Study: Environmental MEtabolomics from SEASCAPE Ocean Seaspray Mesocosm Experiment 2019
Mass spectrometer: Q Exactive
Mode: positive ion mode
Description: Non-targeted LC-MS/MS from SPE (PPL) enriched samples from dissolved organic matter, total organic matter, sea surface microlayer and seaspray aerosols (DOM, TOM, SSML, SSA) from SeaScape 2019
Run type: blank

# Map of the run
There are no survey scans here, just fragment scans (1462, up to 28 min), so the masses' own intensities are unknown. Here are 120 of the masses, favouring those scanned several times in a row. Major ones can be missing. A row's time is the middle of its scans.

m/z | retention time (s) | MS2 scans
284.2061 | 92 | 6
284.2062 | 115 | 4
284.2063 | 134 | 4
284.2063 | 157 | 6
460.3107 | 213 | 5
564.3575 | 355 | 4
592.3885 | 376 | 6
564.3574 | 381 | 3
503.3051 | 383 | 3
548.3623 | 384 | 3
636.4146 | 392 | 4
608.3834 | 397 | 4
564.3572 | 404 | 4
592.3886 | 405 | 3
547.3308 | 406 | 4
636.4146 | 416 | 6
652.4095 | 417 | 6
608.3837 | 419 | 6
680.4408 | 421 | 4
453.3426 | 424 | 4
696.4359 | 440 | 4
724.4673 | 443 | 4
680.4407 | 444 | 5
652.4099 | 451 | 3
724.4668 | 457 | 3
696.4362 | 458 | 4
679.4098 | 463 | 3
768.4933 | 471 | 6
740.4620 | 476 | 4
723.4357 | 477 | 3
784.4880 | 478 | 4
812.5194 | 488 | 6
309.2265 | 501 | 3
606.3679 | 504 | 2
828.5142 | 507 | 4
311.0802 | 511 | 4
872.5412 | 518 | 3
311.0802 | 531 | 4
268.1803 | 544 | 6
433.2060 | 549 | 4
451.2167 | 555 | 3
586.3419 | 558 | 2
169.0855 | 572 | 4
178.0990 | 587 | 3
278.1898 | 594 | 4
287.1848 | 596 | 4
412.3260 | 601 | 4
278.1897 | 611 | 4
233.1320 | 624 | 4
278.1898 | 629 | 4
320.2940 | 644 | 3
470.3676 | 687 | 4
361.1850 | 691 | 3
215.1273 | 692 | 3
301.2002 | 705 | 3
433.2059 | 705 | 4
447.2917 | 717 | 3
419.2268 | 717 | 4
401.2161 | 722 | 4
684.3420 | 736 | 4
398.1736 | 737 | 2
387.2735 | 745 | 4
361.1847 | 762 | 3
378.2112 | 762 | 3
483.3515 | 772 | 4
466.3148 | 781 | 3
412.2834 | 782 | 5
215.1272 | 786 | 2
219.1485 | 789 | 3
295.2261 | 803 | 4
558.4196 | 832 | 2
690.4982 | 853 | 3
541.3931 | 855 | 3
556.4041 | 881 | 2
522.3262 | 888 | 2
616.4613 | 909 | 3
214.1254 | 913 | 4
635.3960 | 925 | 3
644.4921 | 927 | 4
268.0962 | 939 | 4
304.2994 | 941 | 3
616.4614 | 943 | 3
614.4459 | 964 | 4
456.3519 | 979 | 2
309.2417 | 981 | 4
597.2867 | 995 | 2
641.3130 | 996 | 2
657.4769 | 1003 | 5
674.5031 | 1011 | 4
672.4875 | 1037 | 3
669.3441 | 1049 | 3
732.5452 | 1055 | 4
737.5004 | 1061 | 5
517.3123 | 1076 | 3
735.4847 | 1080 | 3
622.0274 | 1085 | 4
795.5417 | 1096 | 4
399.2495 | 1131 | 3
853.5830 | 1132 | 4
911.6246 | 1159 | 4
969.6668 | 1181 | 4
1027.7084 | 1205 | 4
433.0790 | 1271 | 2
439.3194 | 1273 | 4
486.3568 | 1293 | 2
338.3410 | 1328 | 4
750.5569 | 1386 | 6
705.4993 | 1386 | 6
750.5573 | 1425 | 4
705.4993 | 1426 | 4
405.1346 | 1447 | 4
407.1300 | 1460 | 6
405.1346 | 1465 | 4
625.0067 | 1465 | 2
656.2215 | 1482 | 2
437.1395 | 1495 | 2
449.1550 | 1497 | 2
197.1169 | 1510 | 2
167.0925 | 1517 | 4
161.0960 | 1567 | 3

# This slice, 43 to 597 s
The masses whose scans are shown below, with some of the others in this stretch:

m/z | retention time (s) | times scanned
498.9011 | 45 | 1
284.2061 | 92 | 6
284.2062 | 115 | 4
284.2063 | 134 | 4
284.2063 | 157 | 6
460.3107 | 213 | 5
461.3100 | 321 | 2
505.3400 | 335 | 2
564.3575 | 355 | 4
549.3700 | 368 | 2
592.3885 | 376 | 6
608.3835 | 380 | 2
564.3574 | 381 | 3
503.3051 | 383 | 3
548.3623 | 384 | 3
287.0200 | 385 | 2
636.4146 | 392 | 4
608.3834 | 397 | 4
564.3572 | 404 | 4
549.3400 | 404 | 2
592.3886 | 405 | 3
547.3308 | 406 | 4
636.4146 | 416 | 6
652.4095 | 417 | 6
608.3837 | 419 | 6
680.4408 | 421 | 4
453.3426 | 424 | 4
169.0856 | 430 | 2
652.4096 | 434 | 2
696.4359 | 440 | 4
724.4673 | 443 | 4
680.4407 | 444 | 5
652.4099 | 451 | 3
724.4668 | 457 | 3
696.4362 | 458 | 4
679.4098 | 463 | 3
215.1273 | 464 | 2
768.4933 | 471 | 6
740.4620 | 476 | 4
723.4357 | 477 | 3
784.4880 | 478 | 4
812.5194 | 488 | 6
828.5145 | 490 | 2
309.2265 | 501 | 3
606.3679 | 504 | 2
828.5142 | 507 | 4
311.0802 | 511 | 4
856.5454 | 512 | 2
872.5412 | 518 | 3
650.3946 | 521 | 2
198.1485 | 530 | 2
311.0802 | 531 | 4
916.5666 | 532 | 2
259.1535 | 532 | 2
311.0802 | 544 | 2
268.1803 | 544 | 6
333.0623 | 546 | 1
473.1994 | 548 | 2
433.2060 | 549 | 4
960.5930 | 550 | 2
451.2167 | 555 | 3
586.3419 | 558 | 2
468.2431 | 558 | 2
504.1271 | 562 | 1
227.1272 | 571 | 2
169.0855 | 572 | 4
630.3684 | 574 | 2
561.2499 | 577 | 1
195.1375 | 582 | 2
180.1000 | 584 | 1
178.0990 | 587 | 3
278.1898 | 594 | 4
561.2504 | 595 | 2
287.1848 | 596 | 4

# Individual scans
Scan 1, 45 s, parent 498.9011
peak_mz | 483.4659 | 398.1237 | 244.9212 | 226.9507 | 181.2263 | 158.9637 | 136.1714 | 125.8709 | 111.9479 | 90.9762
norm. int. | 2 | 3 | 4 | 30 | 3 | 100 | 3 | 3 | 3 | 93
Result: Reads as salt cluster ion.

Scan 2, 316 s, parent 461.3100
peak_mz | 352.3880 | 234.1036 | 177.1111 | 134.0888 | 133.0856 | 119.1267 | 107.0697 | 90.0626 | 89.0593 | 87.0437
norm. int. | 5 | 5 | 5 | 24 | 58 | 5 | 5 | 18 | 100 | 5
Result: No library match. Candidate ion formulas, none certain: C24H45O8+, score 0.40. By mass alone: 133.0856 C6H13O3+, 107.0697 C4H11O3+, 89.0593 C4H9O2+, 87.0437 C4H7O2+. Commonly read as 133.0856 (polyethylene glycol unit), 89.0593 (polyethylene glycol unit), though other structures fit.

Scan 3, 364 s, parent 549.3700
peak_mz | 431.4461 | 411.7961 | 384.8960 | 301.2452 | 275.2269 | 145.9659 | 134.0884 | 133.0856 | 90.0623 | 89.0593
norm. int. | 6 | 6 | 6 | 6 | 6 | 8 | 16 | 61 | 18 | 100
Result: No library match. No confident formula. By mass alone: 133.0856 C6H13O3+, 89.0593 C4H9O2+. Commonly read as 133.0856 (polyethylene glycol unit), 89.0593 (polyethylene glycol unit), though other structures fit.

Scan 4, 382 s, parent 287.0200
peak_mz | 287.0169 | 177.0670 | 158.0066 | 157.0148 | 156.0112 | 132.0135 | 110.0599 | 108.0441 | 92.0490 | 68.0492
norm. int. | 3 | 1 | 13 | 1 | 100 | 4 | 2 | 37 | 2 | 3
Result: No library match. Candidate ion formulas, none certain: C10H6F3N4OS+, score 0.16.

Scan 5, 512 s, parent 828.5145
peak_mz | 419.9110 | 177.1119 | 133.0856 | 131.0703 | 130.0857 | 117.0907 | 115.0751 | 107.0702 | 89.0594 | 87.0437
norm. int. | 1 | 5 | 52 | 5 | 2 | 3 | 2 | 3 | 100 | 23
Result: [M+NH4]+ of C36H74O19; best candidate, uncertain: OCCOCCOCCOCCOCCOCCOCCOCCOCCOCCOCCOCCOCCOCCOCCOCCOCCOCCO.
Structure candidates for C36H74O19 [M+NH4]+, most likely first:
OCCOCCOCCOCCOCCOCCOCCOCCOCCOCCOCCOCCOCCOCCOCCOCCOCCOCCO (0.70)
something else (0.30)
Assigned peaks:
177.1119: C8H17O4+
133.0856: C6H13O3+
131.0703: C6H11O3+
89.0594: C4H9O2+
87.0437: C4H7O2+

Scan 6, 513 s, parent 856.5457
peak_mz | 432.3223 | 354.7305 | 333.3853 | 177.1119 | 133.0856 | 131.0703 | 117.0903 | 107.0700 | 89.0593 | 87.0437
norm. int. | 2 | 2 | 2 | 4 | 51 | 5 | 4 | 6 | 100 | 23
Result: Ion formula probably C38H82NO19+.
Structure candidates for C38H78O19 [M+NH4]+, most likely first:
CCC(CO)(COCCOCCOCCOCCOCCOCCOCCOCCO)COCCOCCOCCOCCOCCOCCOCCOCCO (in silico) (0.08)
OCCOCCOCCOCCOCCOCCOCCOCCOCCCCOCCOCCOCCOCCOCCOCCOCCOCCOCCO (0.04)
something else (0.88)
Assigned peaks:
177.1119: C8H17O4+
133.0856: C6H13O3+
131.0703: C6H11O3+
107.0700: C4H11O3+
89.0593: C4H9O2+
87.0437: C4H7O2+

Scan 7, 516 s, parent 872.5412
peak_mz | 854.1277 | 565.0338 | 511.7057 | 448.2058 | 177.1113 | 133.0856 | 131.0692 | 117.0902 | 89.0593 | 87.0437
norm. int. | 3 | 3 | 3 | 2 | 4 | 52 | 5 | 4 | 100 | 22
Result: Likely OCCOCCOCCOCCOCCOCCOCCOCCOCCOCCOCCOCCOCCOCCOCCOCCOCCOCCOCCO (C38H78O20, [M+NH4]+).
Structure candidates for C38H78O20 [M+NH4]+, most likely first:
OCCOCCOCCOCCOCCOCCOCCOCCOCCOCCOCCOCCOCCOCCOCCOCCOCCOCCOCCO (0.72)
something else (0.28)
Assigned peaks:
177.1113: C8H17O4+ (*CCOCCOCCOCCO)
133.0856: C6H13O3+ (*CCOCCOCCO)
131.0692: C6H11O3+
117.0902: C6H13O2+
89.0593: C4H9O2+ (*CCOCCO)
87.0437: C4H7O2+

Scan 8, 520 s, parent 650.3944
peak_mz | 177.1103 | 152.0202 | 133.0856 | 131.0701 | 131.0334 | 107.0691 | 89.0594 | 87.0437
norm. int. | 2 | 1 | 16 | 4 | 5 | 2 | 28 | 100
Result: Likely CC(=O)OCCOCCOCCOCCOCCOCCOCCOCCOCCOCCOCCOCCOCCO (C28H56O15, [M+NH4]+).
Structure candidates for C28H56O15 [M+NH4]+, most likely first:
CC(=O)OCCOCCOCCOCCOCCOCCOCCOCCOCCOCCOCCOCCOCCO (0.75)
something else (0.25)
Assigned peaks:
133.0856: C6H13O3+
131.0334: C5H7O4+
89.0594: C4H9O2+
87.0437: C4H7O2+

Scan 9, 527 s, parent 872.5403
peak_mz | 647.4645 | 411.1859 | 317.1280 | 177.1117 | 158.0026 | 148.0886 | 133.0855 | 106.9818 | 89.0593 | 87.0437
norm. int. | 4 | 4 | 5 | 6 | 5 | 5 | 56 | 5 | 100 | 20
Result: Likely OCCOCCOCCOCCOCCOCCOCCOCCOCCOCCOCCOCCOCCOCCOCCOCCOCCOCCOCCO (C38H78O20, [M+NH4]+).
Structure candidates for C38H78O20 [M+NH4]+, most likely first:
OCCOCCOCCOCCOCCOCCOCCOCCOCCOCCOCCOCCOCCOCCOCCOCCOCCOCCOCCO (0.71)
something else (0.29)
Assigned peaks:
411.1859: C17H31O11+
177.1117: C8H17O4+ (*CCOCCOCCOCCO)
133.0855: C6H13O3+ (*CCOCCOCCO)
89.0593: C4H9O2+ (*CCOCCO)
87.0437: C4H7O2+

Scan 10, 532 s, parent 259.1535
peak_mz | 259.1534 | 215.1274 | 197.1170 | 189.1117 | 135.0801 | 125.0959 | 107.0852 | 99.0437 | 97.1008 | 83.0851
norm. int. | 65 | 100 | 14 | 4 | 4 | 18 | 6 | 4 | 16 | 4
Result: [M+H]+ of C13H22O5; best candidate, uncertain: 1,4,7-trioxacyclohexadecane-8,16-dione, O=C1CCCCCCCC(=O)OCCOCCO1.
Structure candidates, most likely first:
1,4,7-trioxacyclohexadecane-8,16-dione, O=C1CCCCCCCC(=O)OCCOCCO1 as [M+H]+ (0.55)
9-[2-(2-hydroxyethoxy)ethoxy]-9-oxononanoic acid, O=C(O)CCCCCCCC(=O)OCCOCCO as [M+H-H2O]+ (0.05)
bis(2-hydroxyethyl) nonanedioate, O=C(CCCCCCCC(=O)OCCO)OCCO as [M+H-H2O]+ (0.04)
something else (0.36)
Assigned peaks:
259.1534: precursor
215.1274: C11H19O4+ (C2H4O lost)
197.1170: C11H17O3+ (C2H6O2 lost)
135.0801: C9H11O+
125.0959: C8H13O+
107.0852: C8H11+
97.1008: C7H13+

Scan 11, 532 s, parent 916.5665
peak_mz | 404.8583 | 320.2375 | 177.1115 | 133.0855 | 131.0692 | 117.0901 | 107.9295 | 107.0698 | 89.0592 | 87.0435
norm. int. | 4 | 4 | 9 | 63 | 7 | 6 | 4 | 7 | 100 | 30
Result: Likely OCCOCCOCCOCCOCCOCCOCCOCCOCCOCCOCCOCCOCCOCCOCCOCCOCCOCCOCCOCCO (C40H82O21, [M+NH4]+).
Structure candidates for C40H82O21 [M+NH4]+, most likely first:
OCCOCCOCCOCCOCCOCCOCCOCCOCCOCCOCCOCCOCCOCCOCCOCCOCCOCCOCCOCCO (0.76)
something else (0.24)
Assigned peaks:
177.1115: C8H17O4+ (*CCOCCOCCOCCO)
133.0855: C6H13O3+ (*CCOCCOCCO)
131.0692: C6H11O3+
117.0901: C6H13O2+
107.0698: C4H11O3+ (*OCCOCCO)
89.0592: C4H9O2+ (*CCOCCO)
87.0435: C4H7O2+

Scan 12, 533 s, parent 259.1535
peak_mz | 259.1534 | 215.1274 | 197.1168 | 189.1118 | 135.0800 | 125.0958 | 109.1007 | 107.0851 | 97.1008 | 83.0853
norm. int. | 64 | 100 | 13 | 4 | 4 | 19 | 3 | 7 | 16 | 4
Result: [M+H]+ of C13H22O5; best candidate, uncertain: 1,4,7-trioxacyclohexadecane-8,16-dione, O=C1CCCCCCCC(=O)OCCOCCO1.
Structure candidates, most likely first:
1,4,7-trioxacyclohexadecane-8,16-dione, O=C1CCCCCCCC(=O)OCCOCCO1 as [M+H]+ (0.55)
9-[2-(2-hydroxyethoxy)ethoxy]-9-oxononanoic acid, O=C(O)CCCCCCCC(=O)OCCOCCO as [M+H-H2O]+ (0.05)
bis(2-hydroxyethyl) nonanedioate, O=C(CCCCCCCC(=O)OCCO)OCCO as [M+H-H2O]+ (0.04)
something else (0.36)
Assigned peaks:
259.1534: precursor
215.1274: C11H19O4+ (C2H4O lost)
197.1168: C11H17O3+ (C2H6O2 lost)
189.1118: C9H17O4+ (C4H6O lost)
135.0800: C9H11O+
125.0958: C8H13O+
107.0851: C8H11+
97.1008: C7H13+

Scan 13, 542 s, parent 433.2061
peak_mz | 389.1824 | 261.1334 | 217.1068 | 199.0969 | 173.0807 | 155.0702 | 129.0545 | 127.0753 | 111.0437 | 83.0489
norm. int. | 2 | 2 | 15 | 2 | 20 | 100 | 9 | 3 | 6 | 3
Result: Tentatively 1,4,7,14,17,20-hexaoxacyclohexacosane-8,13,21,26-tetrone, O=C1CCCCC(=O)OCCOCCOC(=O)CCCCC(=O)OCCOCCO1 or a related isomer (C20H32O10, [M+H]+).
Structure candidates for C20H32O10 [M+H]+, most likely first:
1,4,7,14,17,20-hexaoxacyclohexacosane-8,13,21,26-tetrone, O=C1CCCCC(=O)OCCOCCOC(=O)CCCCC(=O)OCCOCCO1 (0.39)
something else (0.61)
Assigned peaks:
217.1068: C10H17O5+
173.0807: C8H13O4+
155.0702: C8H11O3+
129.0545: C6H9O3+
111.0437: C6H7O2+

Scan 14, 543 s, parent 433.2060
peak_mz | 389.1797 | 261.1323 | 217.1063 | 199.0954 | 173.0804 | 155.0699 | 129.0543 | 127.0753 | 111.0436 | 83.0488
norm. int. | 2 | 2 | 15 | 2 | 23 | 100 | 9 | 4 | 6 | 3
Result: Tentatively 1,4,7,14,17,20-hexaoxacyclohexacosane-8,13,21,26-tetrone, O=C1CCCCC(=O)OCCOCCOC(=O)CCCCC(=O)OCCOCCO1 or a related isomer (C20H32O10, [M+H]+). Likely class: Carboxylic acids and derivatives.
Structure candidates for C20H32O10 [M+H]+, most likely first:
1,4,7,14,17,20-hexaoxacyclohexacosane-8,13,21,26-tetrone, O=C1CCCCC(=O)OCCOCCOC(=O)CCCCC(=O)OCCOCCO1 (0.39)
something else (0.61)
Assigned peaks:
217.1063: C10H17O5+
173.0804: C8H13O4+
155.0699: C8H11O3+
129.0543: C6H9O3+
111.0436: C6H7O2+

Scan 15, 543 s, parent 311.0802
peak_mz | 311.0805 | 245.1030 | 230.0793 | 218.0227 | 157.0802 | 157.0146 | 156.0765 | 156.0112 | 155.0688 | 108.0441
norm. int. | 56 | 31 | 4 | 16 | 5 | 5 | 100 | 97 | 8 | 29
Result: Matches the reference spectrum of Sulfadimethoxine. Formula C12H14N4O4S, ion [M+H]+, structure COc1cc(NS(=O)(=O)c2ccc(N)cc2)nc(OC)n1. The isomer Sulfadoxine (COc1ncnc(NS(=O)(=O)c2ccc(N)cc2)c1OC) fits about as well.
Assigned peaks:
311.0805: precursor
245.1030: C12H13N4O2+ (H2O2S lost)
218.0227: C6H8N3O4S+ (C6H7N lost)
156.0765: C6H10N3O2+
156.0112: C6H6NO2S+
108.0441: C6H6NO+

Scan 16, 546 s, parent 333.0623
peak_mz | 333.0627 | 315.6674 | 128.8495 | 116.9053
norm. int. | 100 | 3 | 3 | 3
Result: Comes out with scan 15, and the two masses fit one molecule, C12H14N4O4S, as [M+H]+ there and [M+Na]+ here. That would make the ion C12H14N4NaO4S+.

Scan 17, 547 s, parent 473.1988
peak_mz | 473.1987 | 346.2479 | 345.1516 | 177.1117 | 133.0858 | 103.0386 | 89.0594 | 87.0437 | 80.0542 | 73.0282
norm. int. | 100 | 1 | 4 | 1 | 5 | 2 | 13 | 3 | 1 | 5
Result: C20H34NaO11+; most likely C20H34O11 as [M+Na]+. No structure assigned. Likely class: Carboxylic acids and derivatives. This ion alone may not settle the call.
Assigned peaks:
473.1987: precursor
345.1516: C14H26NaO8+
177.1117: C8H17O4+
133.0858: C6H13O3+
103.0386: C4H7O3+
89.0594: C4H9O2+
87.0437: C4H7O2+
73.0282: C3H5O2+

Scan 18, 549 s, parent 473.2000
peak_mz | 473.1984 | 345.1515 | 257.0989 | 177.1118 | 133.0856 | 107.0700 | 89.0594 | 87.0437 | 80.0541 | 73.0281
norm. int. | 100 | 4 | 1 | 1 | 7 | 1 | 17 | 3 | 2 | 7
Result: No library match. No confident formula. By mass alone: 133.0856 C6H13O3+, 107.0700 C4H11O3+, 89.0594 C4H9O2+, 87.0437 C4H7O2+, 73.0281 C3H5O2+. Commonly read as 133.0856 (polyethylene glycol unit), 89.0594 (polyethylene glycol unit), though other structures fit.

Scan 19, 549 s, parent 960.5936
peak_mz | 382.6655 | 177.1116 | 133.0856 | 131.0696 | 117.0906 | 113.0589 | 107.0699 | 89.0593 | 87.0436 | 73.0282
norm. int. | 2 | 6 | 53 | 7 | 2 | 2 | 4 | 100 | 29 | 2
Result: Likely OCCOCCOCCOCCOCCOCCOCCOCCOCCOCCOCCOCCOCCOCCOCCOCCOCCOCCOCCOCCOCCO (C42H86O22, [M+NH4]+). Likely class: Organooxygen compounds.
Structure candidates for C42H86O22 [M+NH4]+, most likely first:
OCCOCCOCCOCCOCCOCCOCCOCCOCCOCCOCCOCCOCCOCCOCCOCCOCCOCCOCCOCCOCCO (0.77)
something else (0.23)
Assigned peaks:
177.1116: C8H17O4+ (*CCOCCOCCOCCO)
133.0856: C6H13O3+ (*CCOCCOCCO)
131.0696: C6H11O3+
107.0699: C4H11O3+ (*OCCOCCO)
89.0593: C4H9O2+ (*CCOCCO)
87.0436: C4H7O2+

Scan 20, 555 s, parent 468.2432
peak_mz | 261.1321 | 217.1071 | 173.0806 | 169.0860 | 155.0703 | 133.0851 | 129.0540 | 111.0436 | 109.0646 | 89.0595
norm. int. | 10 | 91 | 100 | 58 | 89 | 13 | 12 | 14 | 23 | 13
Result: C20H38NO11+; most likely C20H34O11 as [M+NH4]+. No structure assigned. A better scan would help confirm this.
Structure candidates for C20H34O11 [M+NH4]+, most likely first:
O=C(O)CCCCC(=O)OCCOCCOCCOCCOC(=O)CCCCC(=O)O (0.06)
O=C(CCCCC(=O)OCCOCCOC(=O)CCCCC(=O)OCCO)OCCO (in silico) (0.04)
something else (0.90)
Assigned peaks:
261.1321: C12H21O6+
217.1071: C10H17O5+
173.0806: C8H13O4+
169.0860: C9H13O3+
155.0703: C8H11O3+
133.0851: C6H13O3+
129.0540: C6H9O3+
111.0436: C6H7O2+
109.0646: C7H9O+
89.0595: C4H9O2+

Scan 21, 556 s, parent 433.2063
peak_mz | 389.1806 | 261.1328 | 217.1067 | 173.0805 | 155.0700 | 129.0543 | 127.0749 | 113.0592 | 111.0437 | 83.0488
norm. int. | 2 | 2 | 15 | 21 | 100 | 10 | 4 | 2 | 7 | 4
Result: Tentatively 1,4,7,14,17,20-hexaoxacyclohexacosane-8,13,21,26-tetrone, O=C1CCCCC(=O)OCCOCCOC(=O)CCCCC(=O)OCCOCCO1 or a related isomer (C20H32O10, [M+H]+). Likely class: Carboxylic acids and derivatives.
Structure candidates for C20H32O10 [M+H]+, most likely first:
1,4,7,14,17,20-hexaoxacyclohexacosane-8,13,21,26-tetrone, O=C1CCCCC(=O)OCCOCCOC(=O)CCCCC(=O)OCCOCCO1 (0.39)
something else (0.61)
Assigned peaks:
217.1067: C10H17O5+
173.0805: C8H13O4+
155.0700: C8H11O3+
129.0543: C6H9O3+
111.0437: C6H7O2+

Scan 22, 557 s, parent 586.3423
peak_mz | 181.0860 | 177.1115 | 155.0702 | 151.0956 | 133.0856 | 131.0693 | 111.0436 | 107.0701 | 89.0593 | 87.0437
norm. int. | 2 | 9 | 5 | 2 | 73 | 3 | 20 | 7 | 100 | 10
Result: C26H52NO13+; most likely C26H48O13 as [M+NH4]+. No structure assigned.
Assigned peaks:
177.1115: C8H17O4+
155.0702: C8H11O3+
133.0856: C6H13O3+
111.0436: C6H7O2+
107.0701: C4H11O3+
89.0593: C4H9O2+
87.0437: C4H7O2+

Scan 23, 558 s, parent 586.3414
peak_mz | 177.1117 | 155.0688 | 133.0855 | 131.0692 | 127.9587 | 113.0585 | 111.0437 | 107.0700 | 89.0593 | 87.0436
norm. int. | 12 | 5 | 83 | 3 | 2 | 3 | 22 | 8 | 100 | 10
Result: C26H52NO13+; most likely C26H48O13 as [M+NH4]+. No structure assigned.
Assigned peaks:
177.1117: C8H17O4+
155.0688: C8H11O3+
133.0855: C6H13O3+
111.0437: C6H7O2+
107.0700: C4H11O3+
89.0593: C4H9O2+
87.0436: C4H7O2+

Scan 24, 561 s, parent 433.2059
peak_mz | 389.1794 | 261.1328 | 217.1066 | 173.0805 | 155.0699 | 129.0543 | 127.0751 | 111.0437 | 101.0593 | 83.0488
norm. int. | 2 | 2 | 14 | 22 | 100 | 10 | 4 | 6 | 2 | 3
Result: Tentatively 1,4,7,14,17,20-hexaoxacyclohexacosane-8,13,21,26-tetrone, O=C1CCCCC(=O)OCCOCCOC(=O)CCCCC(=O)OCCOCCO1 or a related isomer (C20H32O10, [M+H]+).
Structure candidates for C20H32O10 [M+H]+, most likely first:
1,4,7,14,17,20-hexaoxacyclohexacosane-8,13,21,26-tetrone, O=C1CCCCC(=O)OCCOCCOC(=O)CCCCC(=O)OCCOCCO1 (0.39)
something else (0.61)
Assigned peaks:
217.1066: C10H17O5+
173.0805: C8H13O4+
155.0699: C8H11O3+
129.0543: C6H9O3+
111.0437: C6H7O2+

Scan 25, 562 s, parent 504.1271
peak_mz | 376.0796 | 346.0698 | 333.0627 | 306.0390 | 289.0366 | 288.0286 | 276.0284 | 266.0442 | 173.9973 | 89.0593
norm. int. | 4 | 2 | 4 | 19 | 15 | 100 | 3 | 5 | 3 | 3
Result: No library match. Candidate ion formulas, none certain: C19H26N3O11S+, score 0.65. Top candidate: [M+H]+ of C19H25N3O11S. Under C19H26N3O11S+: fragment formulas: 376.0796 C13H18N3O8S+, 333.0627 C13H17O8S+, 289.0366 C11H13O7S+.

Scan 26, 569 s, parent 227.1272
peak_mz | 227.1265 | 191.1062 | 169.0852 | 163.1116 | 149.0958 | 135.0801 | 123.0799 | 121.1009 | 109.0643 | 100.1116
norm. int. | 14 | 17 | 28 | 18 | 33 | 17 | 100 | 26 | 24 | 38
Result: C12H19O4+; most likely C12H18O4 as [M+H]+. No structure assigned.
Assigned peaks:
227.1265: precursor
191.1062: C12H15O2+ (2 H2O lost)
169.0852: C9H13O3+ (C3H6O lost)
163.1116: C11H15O+ (CH2O2 + H2O lost)
149.0958: C10H13O+ (C2H6O3 lost)
135.0801: C9H11O+ (C3H8O3 lost)
123.0799: C8H11O+
121.1009: C9H13+
109.0643: C7H9O+

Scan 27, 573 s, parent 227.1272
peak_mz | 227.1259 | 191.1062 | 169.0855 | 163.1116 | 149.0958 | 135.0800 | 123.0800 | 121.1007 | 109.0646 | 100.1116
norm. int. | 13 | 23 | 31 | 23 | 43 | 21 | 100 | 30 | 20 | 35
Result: C12H19O4+; most likely C12H18O4 as [M+H]+. No structure assigned.
Assigned peaks:
227.1259: precursor
191.1062: C12H15O2+ (2 H2O lost)
169.0855: C9H13O3+ (C3H6O lost)
163.1116: C11H15O+ (CH2O2 + H2O lost)
149.0958: C10H13O+ (C2H6O3 lost)
135.0800: C9H11O+ (C3H8O3 lost)
123.0800: C8H11O+
121.1007: C9H13+
109.0646: C7H9O+

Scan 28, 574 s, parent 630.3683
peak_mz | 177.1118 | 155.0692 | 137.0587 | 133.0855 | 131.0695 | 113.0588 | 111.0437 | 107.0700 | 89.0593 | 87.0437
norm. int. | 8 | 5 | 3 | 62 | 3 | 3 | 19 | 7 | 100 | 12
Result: Ion formula probably C28H56NO14+.
Assigned peaks:
177.1118: C8H17O4+
155.0692: C8H11O3+
133.0855: C6H13O3+
111.0437: C6H7O2+
107.0700: C4H11O3+
89.0593: C4H9O2+
87.0437: C4H7O2+

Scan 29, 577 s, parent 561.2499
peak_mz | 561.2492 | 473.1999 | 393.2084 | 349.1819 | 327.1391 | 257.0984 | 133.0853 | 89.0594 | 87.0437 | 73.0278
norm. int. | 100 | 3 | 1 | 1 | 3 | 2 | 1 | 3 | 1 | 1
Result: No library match. No confident formula. By mass alone: 133.0853 C6H13O3+, 89.0594 C4H9O2+, 87.0437 C4H7O2+, 73.0278 C3H5O2+. Commonly read as 133.0853 (polyethylene glycol unit), 89.0594 (polyethylene glycol unit), though other structures fit.

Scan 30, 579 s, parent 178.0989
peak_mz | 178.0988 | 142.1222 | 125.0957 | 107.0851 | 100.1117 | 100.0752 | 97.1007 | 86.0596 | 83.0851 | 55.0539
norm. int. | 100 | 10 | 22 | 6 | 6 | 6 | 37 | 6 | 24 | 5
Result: [M+H]+ of C8H16ClNO; best candidate, uncertain: 8-chlorooctanamide, NC(=O)CCCCCCCCl.
Structure candidates for C8H16ClNO [M+H]+, most likely first:
8-chlorooctanamide, NC(=O)CCCCCCCCl (0.64)
something else (0.36)
Assigned peaks:
178.0988: precursor
142.1222: C8H16NO+ (HCl lost)
100.1117: C6H14N+ (C2H3ClO lost)
100.0752: C5H10NO+ (C3H7Cl lost)
97.1007: C7H13+ (CH4ClNO lost)
86.0596: C4H8NO+ (C4H9Cl lost)
83.0851: C6H11+ (C2H6ClNO lost)
55.0539: C4H7+

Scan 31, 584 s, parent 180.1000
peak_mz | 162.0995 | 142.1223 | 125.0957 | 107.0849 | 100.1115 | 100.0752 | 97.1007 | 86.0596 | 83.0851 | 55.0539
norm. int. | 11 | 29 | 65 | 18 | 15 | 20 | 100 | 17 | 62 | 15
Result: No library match. No confident formula. By mass alone: 125.0957 C8H13O+, 107.0849 C8H11+, 100.1115 C6H14N+, 100.0752 C5H10NO+, 97.1007 C7H13+, 86.0596 C4H8NO+, 83.0851 C6H11+, 55.0539 C4H7+.

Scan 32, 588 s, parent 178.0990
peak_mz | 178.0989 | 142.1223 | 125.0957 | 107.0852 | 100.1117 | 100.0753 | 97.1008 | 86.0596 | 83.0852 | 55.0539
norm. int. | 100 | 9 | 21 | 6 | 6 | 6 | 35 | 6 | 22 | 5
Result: [M+H]+ of C8H16ClNO; best candidate, uncertain: 8-chlorooctanamide, NC(=O)CCCCCCCCl.
Structure candidates for C8H16ClNO [M+H]+, most likely first:
8-chlorooctanamide, NC(=O)CCCCCCCCl (0.64)
something else (0.36)
Assigned peaks:
178.0989: precursor
142.1223: C8H16NO+ (HCl lost)
100.1117: C6H14N+ (C2H3ClO lost)
100.0753: C5H10NO+ (C3H7Cl lost)
97.1008: C7H13+ (CH4ClNO lost)
86.0596: C4H8NO+ (C4H9Cl lost)
83.0852: C6H11+ (C2H6ClNO lost)
55.0539: C4H7+

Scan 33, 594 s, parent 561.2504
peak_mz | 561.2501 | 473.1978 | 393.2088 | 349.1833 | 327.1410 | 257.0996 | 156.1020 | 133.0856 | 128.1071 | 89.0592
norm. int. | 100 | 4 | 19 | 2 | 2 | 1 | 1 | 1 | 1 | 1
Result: C24H42NaO13+; most likely C24H42O13 as [M+Na]+. No structure assigned.
Assigned peaks:
561.2501: precursor
473.1978: C20H34NaO11+ (C4H8O2 lost)
393.2088: C16H34NaO9+
349.1833: C14H30NaO8+
327.1410: C14H24NaO7+
257.0996: C10H18NaO6+
133.0856: C6H13O3+
89.0592: C4H9O2+

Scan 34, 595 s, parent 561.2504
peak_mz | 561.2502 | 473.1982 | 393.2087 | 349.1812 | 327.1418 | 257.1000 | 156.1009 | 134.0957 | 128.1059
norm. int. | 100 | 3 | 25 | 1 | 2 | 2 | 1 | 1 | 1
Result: C24H42NaO13+; most likely C24H42O13 as [M+Na]+. No structure assigned.
Assigned peaks:
561.2502: precursor
473.1982: C20H34NaO11+ (C4H8O2 lost)
393.2087: C16H34NaO9+
349.1812: C14H30NaO8+
327.1418: C16H23O7+

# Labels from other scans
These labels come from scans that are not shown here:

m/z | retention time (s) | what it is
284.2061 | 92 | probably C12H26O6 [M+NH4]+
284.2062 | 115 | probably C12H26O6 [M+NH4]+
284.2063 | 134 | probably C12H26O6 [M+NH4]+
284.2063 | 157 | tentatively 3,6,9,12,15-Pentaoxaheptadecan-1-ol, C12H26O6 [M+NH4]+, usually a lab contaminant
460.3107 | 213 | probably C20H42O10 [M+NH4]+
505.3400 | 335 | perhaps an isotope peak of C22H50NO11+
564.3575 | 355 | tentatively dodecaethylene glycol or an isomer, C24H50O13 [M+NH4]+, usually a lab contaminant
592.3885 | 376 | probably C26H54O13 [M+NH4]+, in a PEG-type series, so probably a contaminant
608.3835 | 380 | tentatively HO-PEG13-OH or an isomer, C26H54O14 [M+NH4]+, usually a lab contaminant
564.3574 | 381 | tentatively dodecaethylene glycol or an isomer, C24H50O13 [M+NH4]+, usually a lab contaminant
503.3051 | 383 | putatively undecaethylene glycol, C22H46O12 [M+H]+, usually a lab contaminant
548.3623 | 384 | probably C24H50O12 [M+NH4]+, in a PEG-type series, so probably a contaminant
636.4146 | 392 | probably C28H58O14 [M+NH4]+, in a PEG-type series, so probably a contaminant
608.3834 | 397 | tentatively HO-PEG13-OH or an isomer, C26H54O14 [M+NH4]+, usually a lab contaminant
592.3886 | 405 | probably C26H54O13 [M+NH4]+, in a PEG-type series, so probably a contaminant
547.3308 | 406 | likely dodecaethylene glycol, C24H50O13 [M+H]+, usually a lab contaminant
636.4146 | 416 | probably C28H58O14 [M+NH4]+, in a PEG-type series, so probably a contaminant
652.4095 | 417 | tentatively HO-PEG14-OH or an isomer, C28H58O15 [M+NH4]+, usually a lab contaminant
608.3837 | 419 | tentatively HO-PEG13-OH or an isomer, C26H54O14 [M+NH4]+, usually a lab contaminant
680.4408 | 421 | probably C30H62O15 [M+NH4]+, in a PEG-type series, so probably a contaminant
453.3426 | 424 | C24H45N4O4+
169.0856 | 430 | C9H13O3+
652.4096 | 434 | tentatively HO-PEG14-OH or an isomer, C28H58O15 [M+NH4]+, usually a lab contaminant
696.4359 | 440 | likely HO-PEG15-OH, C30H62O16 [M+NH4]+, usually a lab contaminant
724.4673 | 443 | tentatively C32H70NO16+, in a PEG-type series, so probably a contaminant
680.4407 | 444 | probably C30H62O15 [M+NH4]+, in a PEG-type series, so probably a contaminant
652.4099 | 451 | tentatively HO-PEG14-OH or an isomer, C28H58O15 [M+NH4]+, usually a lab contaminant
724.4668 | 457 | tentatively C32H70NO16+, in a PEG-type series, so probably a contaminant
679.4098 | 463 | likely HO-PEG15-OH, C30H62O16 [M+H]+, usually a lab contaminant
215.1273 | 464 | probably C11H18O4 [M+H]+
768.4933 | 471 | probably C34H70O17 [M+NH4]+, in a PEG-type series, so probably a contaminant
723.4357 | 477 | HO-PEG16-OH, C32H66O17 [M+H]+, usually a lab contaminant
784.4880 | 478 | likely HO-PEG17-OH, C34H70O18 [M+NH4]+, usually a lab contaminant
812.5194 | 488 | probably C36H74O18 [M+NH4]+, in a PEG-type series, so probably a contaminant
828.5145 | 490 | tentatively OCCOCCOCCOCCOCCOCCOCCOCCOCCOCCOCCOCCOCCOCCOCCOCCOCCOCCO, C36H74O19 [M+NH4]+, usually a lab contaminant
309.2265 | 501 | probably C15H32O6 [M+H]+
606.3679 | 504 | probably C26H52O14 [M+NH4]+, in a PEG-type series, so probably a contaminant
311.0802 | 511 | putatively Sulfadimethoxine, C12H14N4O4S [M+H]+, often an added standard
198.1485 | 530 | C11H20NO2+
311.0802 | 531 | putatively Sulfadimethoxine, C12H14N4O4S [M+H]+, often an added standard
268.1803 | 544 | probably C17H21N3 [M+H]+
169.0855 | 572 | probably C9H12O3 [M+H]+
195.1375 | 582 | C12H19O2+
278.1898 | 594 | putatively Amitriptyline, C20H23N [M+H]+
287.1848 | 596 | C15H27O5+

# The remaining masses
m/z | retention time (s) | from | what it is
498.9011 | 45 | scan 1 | probably a salt cluster ion
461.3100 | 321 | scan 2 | no label
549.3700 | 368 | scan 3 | no label
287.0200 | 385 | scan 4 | no label
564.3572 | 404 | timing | probably [M+NH4]+ of the molecule that gives 547.3308 (likely dodecaethylene glycol), usually a lab contaminant
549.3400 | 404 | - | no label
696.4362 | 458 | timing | probably [M+NH4]+ of the molecule that gives 679.4098 (likely HO-PEG15-OH), usually a lab contaminant
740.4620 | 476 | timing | probably [M+NH4]+ of the molecule that gives 723.4357 (HO-PEG16-OH), usually a lab contaminant
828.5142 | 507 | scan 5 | tentatively OCCOCCOCCOCCOCCOCCOCCOCCOCCOCCOCCOCCOCCOCCOCCOCCOCCOCCO, C36H74O19 [M+NH4]+, usually a lab contaminant
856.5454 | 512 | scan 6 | tentatively C38H82NO19+, in a PEG-type series, so probably a contaminant
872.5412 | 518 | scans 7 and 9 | likely OCCOCCOCCOCCOCCOCCOCCOCCOCCOCCOCCOCCOCCOCCOCCOCCOCCOCCOCCO, C38H78O20 [M+NH4]+, usually a lab contaminant
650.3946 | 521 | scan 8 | likely CC(=O)OCCOCCOCCOCCOCCOCCOCCOCCOCCOCCOCCOCCOCCO, C28H56O15 [M+NH4]+, usually a lab contaminant
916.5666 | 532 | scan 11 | likely OCCOCCOCCOCCOCCOCCOCCOCCOCCOCCOCCOCCOCCOCCOCCOCCOCCOCCOCCOCCO, C40H82O21 [M+NH4]+, usually a lab contaminant
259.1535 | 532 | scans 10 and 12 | tentatively 1,4,7-trioxacyclohexadecane-8,16-dione, C13H22O5 [M+H]+, usually a lab contaminant
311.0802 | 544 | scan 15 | putatively Sulfadimethoxine or an isomer, C12H14N4O4S [M+H]+, often an added standard
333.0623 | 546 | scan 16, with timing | probably [M+Na]+ of the molecule that gives 311.0802 (putatively Sulfadimethoxine or an isomer), often an added standard
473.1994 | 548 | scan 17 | probably C20H34O11 [M+Na]+
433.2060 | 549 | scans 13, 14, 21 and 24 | tentatively 1,4,7,14,17,20-hexaoxacyclohexacosane-8,13,21,26-tetrone or an isomer, C20H32O10 [M+H]+, usually a lab contaminant
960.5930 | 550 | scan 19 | likely OCCOCCOCCOCCOCCOCCOCCOCCOCCOCCOCCOCCOCCOCCOCCOCCOCCOCCOCCOCCOCCO, C42H86O22 [M+NH4]+, usually a lab contaminant
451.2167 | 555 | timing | probably [M+H]+ of the molecule that gives 468.2431 (C20H34O11)
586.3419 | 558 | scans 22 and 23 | probably C26H48O13 [M+NH4]+
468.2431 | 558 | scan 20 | probably C20H34O11 [M+NH4]+
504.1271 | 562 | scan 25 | no label
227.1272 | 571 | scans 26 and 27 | probably C12H18O4 [M+H]+
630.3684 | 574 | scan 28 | tentatively C28H56NO14+
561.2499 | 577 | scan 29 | no label
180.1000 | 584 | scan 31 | no label
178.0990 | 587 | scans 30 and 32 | tentatively 8-chlorooctanamide, C8H16ClNO [M+H]+
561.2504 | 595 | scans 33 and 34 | probably C24H42O13 [M+Na]+

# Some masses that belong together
- At 406 s, 2 masses probably come from one molecule, likely dodecaethylene glycol (C24H50O13), usually a lab contaminant: 547.3308 [M+H]+ and 564.3572 [M+NH4]+.
- At 463 s, 2 masses probably come from one molecule, likely HO-PEG15-OH (C30H62O16), usually a lab contaminant: 679.4098 [M+H]+ and 696.4362 [M+NH4]+.
- At 477 s, 2 masses probably come from one molecule, HO-PEG16-OH (C32H66O17), usually a lab contaminant: 723.4357 [M+H]+ and 740.4620 [M+NH4]+.
- At 544 s, 2 masses probably come from one molecule, putatively Sulfadimethoxine or an isomer (C12H14N4O4S), often an added standard: 311.0802 [M+H]+ and 333.0623 [M+Na]+.
- At 558 s, 2 masses probably come from one molecule, C20H34O11: 468.2431 [M+NH4]+ and 451.2167 [M+H]+.